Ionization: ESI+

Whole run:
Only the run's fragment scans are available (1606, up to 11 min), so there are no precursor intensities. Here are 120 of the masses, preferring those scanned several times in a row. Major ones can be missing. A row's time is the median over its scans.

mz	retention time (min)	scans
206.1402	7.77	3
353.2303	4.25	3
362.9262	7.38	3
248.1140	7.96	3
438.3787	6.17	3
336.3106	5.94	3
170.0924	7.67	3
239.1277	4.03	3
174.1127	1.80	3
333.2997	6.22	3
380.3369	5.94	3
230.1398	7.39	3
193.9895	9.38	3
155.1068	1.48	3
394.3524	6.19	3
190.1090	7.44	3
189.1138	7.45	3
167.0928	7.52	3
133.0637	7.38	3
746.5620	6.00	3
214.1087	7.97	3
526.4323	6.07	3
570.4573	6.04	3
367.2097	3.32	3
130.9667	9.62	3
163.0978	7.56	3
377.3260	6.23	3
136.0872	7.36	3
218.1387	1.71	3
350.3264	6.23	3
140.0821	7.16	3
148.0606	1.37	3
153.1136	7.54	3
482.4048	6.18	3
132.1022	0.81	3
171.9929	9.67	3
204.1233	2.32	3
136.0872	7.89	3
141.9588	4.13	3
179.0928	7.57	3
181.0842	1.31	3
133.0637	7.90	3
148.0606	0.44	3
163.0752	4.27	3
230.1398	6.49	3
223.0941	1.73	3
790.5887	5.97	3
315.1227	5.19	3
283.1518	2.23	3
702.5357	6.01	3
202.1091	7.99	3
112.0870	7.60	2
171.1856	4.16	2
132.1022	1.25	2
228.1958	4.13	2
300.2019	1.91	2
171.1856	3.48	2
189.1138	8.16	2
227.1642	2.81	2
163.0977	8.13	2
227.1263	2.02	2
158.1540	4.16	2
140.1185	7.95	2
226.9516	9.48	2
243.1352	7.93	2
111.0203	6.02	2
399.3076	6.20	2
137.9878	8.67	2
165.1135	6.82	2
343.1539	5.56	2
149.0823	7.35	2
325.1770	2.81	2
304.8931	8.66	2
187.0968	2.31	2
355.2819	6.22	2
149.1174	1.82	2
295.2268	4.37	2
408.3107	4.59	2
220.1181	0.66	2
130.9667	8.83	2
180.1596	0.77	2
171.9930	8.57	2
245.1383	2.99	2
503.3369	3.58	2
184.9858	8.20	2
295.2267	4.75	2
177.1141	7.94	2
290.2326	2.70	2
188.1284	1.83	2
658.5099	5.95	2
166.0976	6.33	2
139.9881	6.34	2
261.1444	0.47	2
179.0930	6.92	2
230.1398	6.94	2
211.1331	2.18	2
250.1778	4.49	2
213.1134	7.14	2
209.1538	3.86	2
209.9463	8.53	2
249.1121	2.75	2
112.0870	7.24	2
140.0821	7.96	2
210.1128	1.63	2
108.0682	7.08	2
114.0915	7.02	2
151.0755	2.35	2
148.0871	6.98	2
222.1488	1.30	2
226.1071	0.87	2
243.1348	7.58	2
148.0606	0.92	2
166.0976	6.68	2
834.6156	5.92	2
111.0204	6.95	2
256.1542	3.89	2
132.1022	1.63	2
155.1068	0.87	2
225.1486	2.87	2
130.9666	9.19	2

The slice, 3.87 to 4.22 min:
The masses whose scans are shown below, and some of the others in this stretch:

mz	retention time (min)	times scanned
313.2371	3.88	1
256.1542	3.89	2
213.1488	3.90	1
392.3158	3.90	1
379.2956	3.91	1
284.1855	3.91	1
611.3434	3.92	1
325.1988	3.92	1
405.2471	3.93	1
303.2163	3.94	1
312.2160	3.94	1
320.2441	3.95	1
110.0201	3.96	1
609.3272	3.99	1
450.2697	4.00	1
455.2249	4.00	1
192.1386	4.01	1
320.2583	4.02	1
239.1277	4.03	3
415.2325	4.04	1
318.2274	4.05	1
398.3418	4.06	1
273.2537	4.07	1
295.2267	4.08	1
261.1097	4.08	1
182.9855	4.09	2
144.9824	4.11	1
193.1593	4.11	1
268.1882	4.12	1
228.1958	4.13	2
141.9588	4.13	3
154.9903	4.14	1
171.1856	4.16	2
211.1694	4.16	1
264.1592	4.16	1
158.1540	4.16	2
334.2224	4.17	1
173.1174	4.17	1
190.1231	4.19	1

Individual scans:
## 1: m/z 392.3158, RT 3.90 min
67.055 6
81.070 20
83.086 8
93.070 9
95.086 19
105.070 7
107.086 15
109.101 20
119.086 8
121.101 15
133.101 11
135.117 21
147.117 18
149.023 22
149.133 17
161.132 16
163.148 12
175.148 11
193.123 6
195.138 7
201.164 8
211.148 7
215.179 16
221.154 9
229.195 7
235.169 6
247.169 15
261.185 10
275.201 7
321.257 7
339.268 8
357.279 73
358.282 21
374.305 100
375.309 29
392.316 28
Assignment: Composition C24H42NO3+; not identified further.
Fragment ions:
392.316: precursor
374.305: C24H40NO2+
357.279: C24H37O2+
339.268: C24H35O+
321.257: C24H33+
275.201: C18H27O2+
261.185: C17H25O2+
247.169: C16H23O2+
235.169: C15H23O2+
229.195: C17H25+
221.154: C14H21O2+
215.179: C16H23+
211.148: C16H19+
201.164: C15H21+
195.138: C12H19O2+
193.123: C12H17O2+
175.148: C13H19+
163.148: C12H19+
161.132: C12H17+
149.133: C11H17+
149.023: C8H5O3+
147.117: C11H15+
135.117: C10H15+
133.101: C10H13+
121.101: C9H13+
119.086: C9H11+
109.101: C8H13+
107.086: C8H11+
105.070: C8H9+
95.086: C7H11+
93.070: C7H9+
83.086: C6H11+
81.070: C6H9+
67.055: C5H7+

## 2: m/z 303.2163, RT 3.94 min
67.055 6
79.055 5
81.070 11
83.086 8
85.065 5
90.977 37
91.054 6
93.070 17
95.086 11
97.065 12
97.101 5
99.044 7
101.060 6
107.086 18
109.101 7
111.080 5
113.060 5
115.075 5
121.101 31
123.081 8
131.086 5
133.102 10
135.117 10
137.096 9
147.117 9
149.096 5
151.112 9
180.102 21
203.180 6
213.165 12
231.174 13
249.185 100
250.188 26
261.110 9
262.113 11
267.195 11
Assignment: C16H31O5+; most likely C16H30O5 as [M+H]+. No structure assigned.
Fragment ions:
267.195: C16H27O3+
249.185: C16H25O2+
231.174: C16H23O+
213.165: C16H21+
203.180: C15H23+
151.112: C10H15O+
149.096: C10H13O+
147.117: C11H15+
137.096: C9H13O+
135.117: C10H15+
133.102: C10H13+
131.086: C10H11+
123.081: C8H11O+
121.101: C9H13+
115.075: C6H11O2+
113.060: C6H9O2+
111.080: C7H11O+
109.101: C8H13+
107.086: C8H11+
101.060: C5H9O2+
99.044: C5H7O2+
97.101: C7H13+
97.065: C6H9O+
95.086: C7H11+
93.070: C7H9+
91.054: C7H7+
85.065: C5H9O+
83.086: C6H11+
81.070: C6H9+
79.055: C6H7+
67.055: C5H7+

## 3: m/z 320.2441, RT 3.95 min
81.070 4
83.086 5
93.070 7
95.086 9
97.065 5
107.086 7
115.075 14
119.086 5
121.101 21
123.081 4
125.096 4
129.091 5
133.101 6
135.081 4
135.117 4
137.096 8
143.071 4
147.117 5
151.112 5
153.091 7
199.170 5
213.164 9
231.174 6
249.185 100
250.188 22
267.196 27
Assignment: Comes out with scan 2, and together they fit one molecule, C16H30O5, as [M+H]+ there and [M+NH4]+ here. So this ion is probably C16H34NO5+.
Fragment ions:
267.196: C16H27O3+
249.185: C16H25O2+
231.174: C16H23O+
199.170: C12H23O2+
153.091: C9H13O2+
151.112: C10H15O+
147.117: C11H15+
143.071: C7H11O3+
137.096: C9H13O+
135.117: C10H15+
135.081: C9H11O+
133.101: C10H13+
129.091: C7H13O2+
125.096: C8H13O+
123.081: C8H11O+
121.101: C9H13+
119.086: C9H11+
115.075: C6H11O2+
107.086: C8H11+
97.065: C6H9O+
95.086: C7H11+
93.070: C7H9+
83.086: C6H11+
81.070: C6H9+

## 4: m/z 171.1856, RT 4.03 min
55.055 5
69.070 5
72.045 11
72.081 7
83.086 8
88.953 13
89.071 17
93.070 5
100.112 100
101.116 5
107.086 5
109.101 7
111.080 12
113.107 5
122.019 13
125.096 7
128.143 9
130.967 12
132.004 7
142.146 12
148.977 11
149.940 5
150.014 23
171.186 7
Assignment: C10H23N2+; most likely C10H22N2 as [M+H]+. No structure assigned.
Fragment ions:
171.186: precursor
128.143: C8H18N+
113.107: C6H13N2+
100.112: C6H14N+
93.070: C7H9+
83.086: C6H11+
72.081: C4H10N+
69.070: C5H9+
55.055: C4H7+

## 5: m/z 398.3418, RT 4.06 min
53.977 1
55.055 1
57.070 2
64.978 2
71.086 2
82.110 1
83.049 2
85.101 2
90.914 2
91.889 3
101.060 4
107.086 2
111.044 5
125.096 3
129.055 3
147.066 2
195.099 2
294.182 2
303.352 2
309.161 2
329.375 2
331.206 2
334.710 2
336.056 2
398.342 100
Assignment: Ion formula probably C27H44NO+. A better scan would help confirm this.

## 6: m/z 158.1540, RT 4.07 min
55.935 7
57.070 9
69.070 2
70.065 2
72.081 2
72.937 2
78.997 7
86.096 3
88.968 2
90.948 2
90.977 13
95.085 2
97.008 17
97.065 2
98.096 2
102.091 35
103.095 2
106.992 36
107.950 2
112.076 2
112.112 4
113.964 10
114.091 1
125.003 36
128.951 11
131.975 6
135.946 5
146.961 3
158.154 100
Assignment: Composition C9H20NO+; not identified further.

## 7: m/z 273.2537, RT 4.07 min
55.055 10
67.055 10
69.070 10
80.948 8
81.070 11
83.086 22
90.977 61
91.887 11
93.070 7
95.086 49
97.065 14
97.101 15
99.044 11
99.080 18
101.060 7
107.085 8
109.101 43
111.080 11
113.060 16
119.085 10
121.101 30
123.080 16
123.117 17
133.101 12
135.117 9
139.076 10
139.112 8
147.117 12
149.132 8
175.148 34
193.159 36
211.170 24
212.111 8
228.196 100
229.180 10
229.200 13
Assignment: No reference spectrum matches. No formula scored well. Mass differences fit C2H7N to 228.196. Fragments with one fitting formula: 123.117 C9H15+, 109.101 C8H13+, 101.060 C5H9O2+, 99.080 C6H11O+, 97.101 C7H13+, 95.086 C7H11+, 83.086 C6H11+, 81.070 C6H9+, 69.070 C5H9+, 67.055 C5H7+, 55.055 C4H7+.

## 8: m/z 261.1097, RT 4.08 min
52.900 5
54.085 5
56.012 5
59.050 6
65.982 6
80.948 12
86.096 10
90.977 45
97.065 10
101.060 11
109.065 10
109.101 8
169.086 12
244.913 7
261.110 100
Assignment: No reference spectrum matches. No formula scored well. Fragments with one fitting formula: 169.086 C9H13O3+, 109.101 C8H13+, 109.065 C7H9O+, 101.060 C5H9O2+, 97.065 C6H9O+, 86.096 C5H12N+, 59.050 C3H7O+.

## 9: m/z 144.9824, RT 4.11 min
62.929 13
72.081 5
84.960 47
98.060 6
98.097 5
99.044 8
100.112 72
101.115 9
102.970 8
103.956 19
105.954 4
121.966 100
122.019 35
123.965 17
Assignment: Likely inorganic or metal-containing ion. A better scan would help confirm this.

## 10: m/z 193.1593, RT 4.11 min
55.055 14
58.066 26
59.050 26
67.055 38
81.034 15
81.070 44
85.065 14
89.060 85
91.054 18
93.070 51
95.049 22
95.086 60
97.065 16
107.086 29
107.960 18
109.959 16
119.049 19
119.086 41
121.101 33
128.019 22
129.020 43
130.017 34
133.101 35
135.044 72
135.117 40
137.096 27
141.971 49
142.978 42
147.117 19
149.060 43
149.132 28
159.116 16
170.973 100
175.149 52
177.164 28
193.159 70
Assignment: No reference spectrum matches. No formula scored well. Mass differences fit H2O to 175.149, C2H6O to 147.117, C4H8 to 137.096. Fragments with one fitting formula: 149.132 C11H17+, 147.117 C11H15+, 137.096 C9H13O+, 135.117 C10H15+, 133.101 C10H13+, 121.101 C9H13+, 119.086 C9H11+, 107.086 C8H11+, 97.065 C6H9O+, 95.086 C7H11+, 95.049 C6H7O+, 93.070 C7H9+, 91.054 C7H7+, 85.065 C5H9O+, 81.070 C6H9+, 81.034 C5H5O+, 67.055 C5H7+, 59.050 C3H7O+, 55.055 C4H7+.

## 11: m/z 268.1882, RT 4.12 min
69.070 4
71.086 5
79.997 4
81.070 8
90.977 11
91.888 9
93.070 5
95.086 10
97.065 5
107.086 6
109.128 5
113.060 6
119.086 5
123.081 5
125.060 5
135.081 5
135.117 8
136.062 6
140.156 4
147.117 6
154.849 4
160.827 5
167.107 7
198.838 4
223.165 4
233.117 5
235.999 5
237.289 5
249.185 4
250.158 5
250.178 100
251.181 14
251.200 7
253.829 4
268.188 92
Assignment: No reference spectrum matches. Candidate ion formulas, none certain: C13H27NNaO3+, score 0.18. Mass differences fit H2O to 250.178. Fragments with one fitting formula: 136.062 C5H6N5+.

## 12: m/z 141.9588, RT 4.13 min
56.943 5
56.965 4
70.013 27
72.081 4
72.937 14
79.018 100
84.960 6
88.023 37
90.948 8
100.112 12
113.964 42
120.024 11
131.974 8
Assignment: Likely iron adduct ion: FeC3H4NO2+. A better scan would help confirm this.

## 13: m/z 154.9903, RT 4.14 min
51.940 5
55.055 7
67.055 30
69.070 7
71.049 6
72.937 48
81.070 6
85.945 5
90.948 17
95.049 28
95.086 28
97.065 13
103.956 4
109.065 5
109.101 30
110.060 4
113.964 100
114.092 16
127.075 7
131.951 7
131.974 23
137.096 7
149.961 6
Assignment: Likely iron adduct ion: FeC4H7N2O+.

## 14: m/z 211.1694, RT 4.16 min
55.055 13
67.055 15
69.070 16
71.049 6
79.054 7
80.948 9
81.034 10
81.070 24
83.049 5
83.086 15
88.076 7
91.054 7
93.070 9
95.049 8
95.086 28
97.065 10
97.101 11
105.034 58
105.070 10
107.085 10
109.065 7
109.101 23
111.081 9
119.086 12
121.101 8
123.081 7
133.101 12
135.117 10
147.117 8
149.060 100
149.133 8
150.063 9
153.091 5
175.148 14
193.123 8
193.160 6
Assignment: C13H23O2+; most likely C13H22O2 as [M+H]+. No structure assigned.
Fragment ions:
193.160: C13H21O+
175.148: C13H19+
153.091: C9H13O2+
149.133: C11H17+
147.117: C11H15+
135.117: C10H15+
133.101: C10H13+
123.081: C8H11O+
121.101: C9H13+
111.081: C7H11O+
109.101: C8H13+
109.065: C7H9O+
107.085: C8H11+
105.070: C8H9+
97.101: C7H13+
97.065: C6H9O+
95.086: C7H11+
95.049: C6H7O+
93.070: C7H9+
91.054: C7H7+
83.086: C6H11+
83.049: C5H7O+
81.070: C6H9+
81.034: C5H5O+
79.054: C6H7+
71.049: C4H7O+
69.070: C5H9+
67.055: C5H7+
55.055: C4H7+

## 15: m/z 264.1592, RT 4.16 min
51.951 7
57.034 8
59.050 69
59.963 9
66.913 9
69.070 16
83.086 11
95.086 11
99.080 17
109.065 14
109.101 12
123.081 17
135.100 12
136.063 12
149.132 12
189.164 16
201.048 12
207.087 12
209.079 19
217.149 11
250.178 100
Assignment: Ion formula probably C15H22NO3+.
Fragment ions:
189.164: C14H21+
149.132: C11H17+
123.081: C8H11O+
109.101: C8H13+
109.065: C7H9O+
99.080: C6H11O+
95.086: C7H11+
83.086: C6H11+
69.070: C5H9+
59.050: C3H7O+
57.034: C3H5O+

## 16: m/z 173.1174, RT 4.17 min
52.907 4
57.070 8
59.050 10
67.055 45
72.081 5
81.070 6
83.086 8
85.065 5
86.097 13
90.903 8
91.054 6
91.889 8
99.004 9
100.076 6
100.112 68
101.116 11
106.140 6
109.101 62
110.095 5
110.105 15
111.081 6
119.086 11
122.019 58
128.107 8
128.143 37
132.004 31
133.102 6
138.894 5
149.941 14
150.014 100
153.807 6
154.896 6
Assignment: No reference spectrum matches. No formula scored well. Mass differences fit 3 H2O to 119.086, CH2O2 + H2O to 109.101. Fragments with one fitting formula: 128.107 C7H14NO+, 111.081 C7H11O+, 109.101 C8H13+, 100.112 C6H14N+, 100.076 C5H10NO+, 85.065 C5H9O+, 83.086 C6H11+, 81.070 C6H9+, 67.055 C5H7+, 59.050 C3H7O+, 57.070 C4H9+.

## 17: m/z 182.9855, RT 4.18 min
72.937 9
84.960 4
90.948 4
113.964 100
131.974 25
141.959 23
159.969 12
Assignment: Likely inorganic or metal-containing ion.

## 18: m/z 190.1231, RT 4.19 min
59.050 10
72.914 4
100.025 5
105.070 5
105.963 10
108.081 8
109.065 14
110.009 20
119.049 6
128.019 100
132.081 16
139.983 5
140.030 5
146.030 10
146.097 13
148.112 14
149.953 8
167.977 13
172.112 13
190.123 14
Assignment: Ion formula probably C12H16NO+. Some main peaks are unassigned, so the spectrum may be mixed.

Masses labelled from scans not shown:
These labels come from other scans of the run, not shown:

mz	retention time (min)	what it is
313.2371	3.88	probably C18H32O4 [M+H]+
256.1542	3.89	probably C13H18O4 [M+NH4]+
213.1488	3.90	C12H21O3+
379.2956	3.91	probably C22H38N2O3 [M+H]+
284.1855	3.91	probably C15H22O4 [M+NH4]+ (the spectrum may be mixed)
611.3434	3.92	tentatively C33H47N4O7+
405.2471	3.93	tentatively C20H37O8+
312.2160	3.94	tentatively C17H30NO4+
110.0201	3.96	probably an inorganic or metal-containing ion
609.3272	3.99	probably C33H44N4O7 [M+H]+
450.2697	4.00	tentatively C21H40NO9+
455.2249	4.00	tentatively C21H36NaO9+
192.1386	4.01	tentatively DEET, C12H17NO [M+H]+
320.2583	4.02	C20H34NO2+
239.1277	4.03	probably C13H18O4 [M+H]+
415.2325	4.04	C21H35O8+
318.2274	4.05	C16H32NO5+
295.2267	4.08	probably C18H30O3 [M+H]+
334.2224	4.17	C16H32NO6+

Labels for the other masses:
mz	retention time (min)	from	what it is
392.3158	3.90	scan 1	C24H42NO3+
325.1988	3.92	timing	probably [M+Na]+ of the molecule that gives 303.2163 (C16H30O5)
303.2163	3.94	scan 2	probably C16H30O5 [M+H]+
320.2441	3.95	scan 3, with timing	probably [M+NH4]+ of the molecule that gives 303.2163 (C16H30O5)
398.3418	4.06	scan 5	tentatively C27H44NO+
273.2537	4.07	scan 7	not assigned
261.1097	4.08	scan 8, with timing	probably [M+Na]+ of the molecule that gives 239.1277 (C13H18O4)
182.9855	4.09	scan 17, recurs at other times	probably an inorganic or metal-containing ion (perhaps background, or a peak's tail)
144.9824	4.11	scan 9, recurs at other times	probably an inorganic or metal-containing ion (perhaps background, or a peak's tail)
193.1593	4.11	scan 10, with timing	probably [M+H-H2O]+ of the molecule that gives 211.1694 (C13H22O2)
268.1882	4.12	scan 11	not assigned
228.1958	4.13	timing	probably [M+NH4]+ of the molecule that gives 211.1694 (C13H22O2)
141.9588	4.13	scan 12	probably an iron adduct ion
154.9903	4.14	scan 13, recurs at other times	probably an iron adduct ion (perhaps background, or a peak's tail)
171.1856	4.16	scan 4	probably C10H22N2 [M+H]+
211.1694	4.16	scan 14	probably C13H22O2 [M+H]+
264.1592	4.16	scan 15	tentatively C15H22NO3+
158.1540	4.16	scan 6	probably C9H20NO+
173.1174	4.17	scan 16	not assigned
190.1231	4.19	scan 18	tentatively C12H16NO+ (the spectrum may be mixed)

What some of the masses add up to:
- At 3.94 min, 3 masses probably come from one molecule, C16H30O5: 303.2163 [M+H]+, 325.1988 [M+Na]+ and 320.2441 [M+NH4]+.
- At 4.03 min, 2 masses probably come from one molecule, C13H18O4: 239.1277 [M+H]+ and 261.1097 [M+Na]+.
- At 4.16 min, 3 masses probably come from one molecule, C13H22O2: 211.1694 [M+H]+, 228.1958 [M+NH4]+ and 193.1593 [M+H-H2O]+.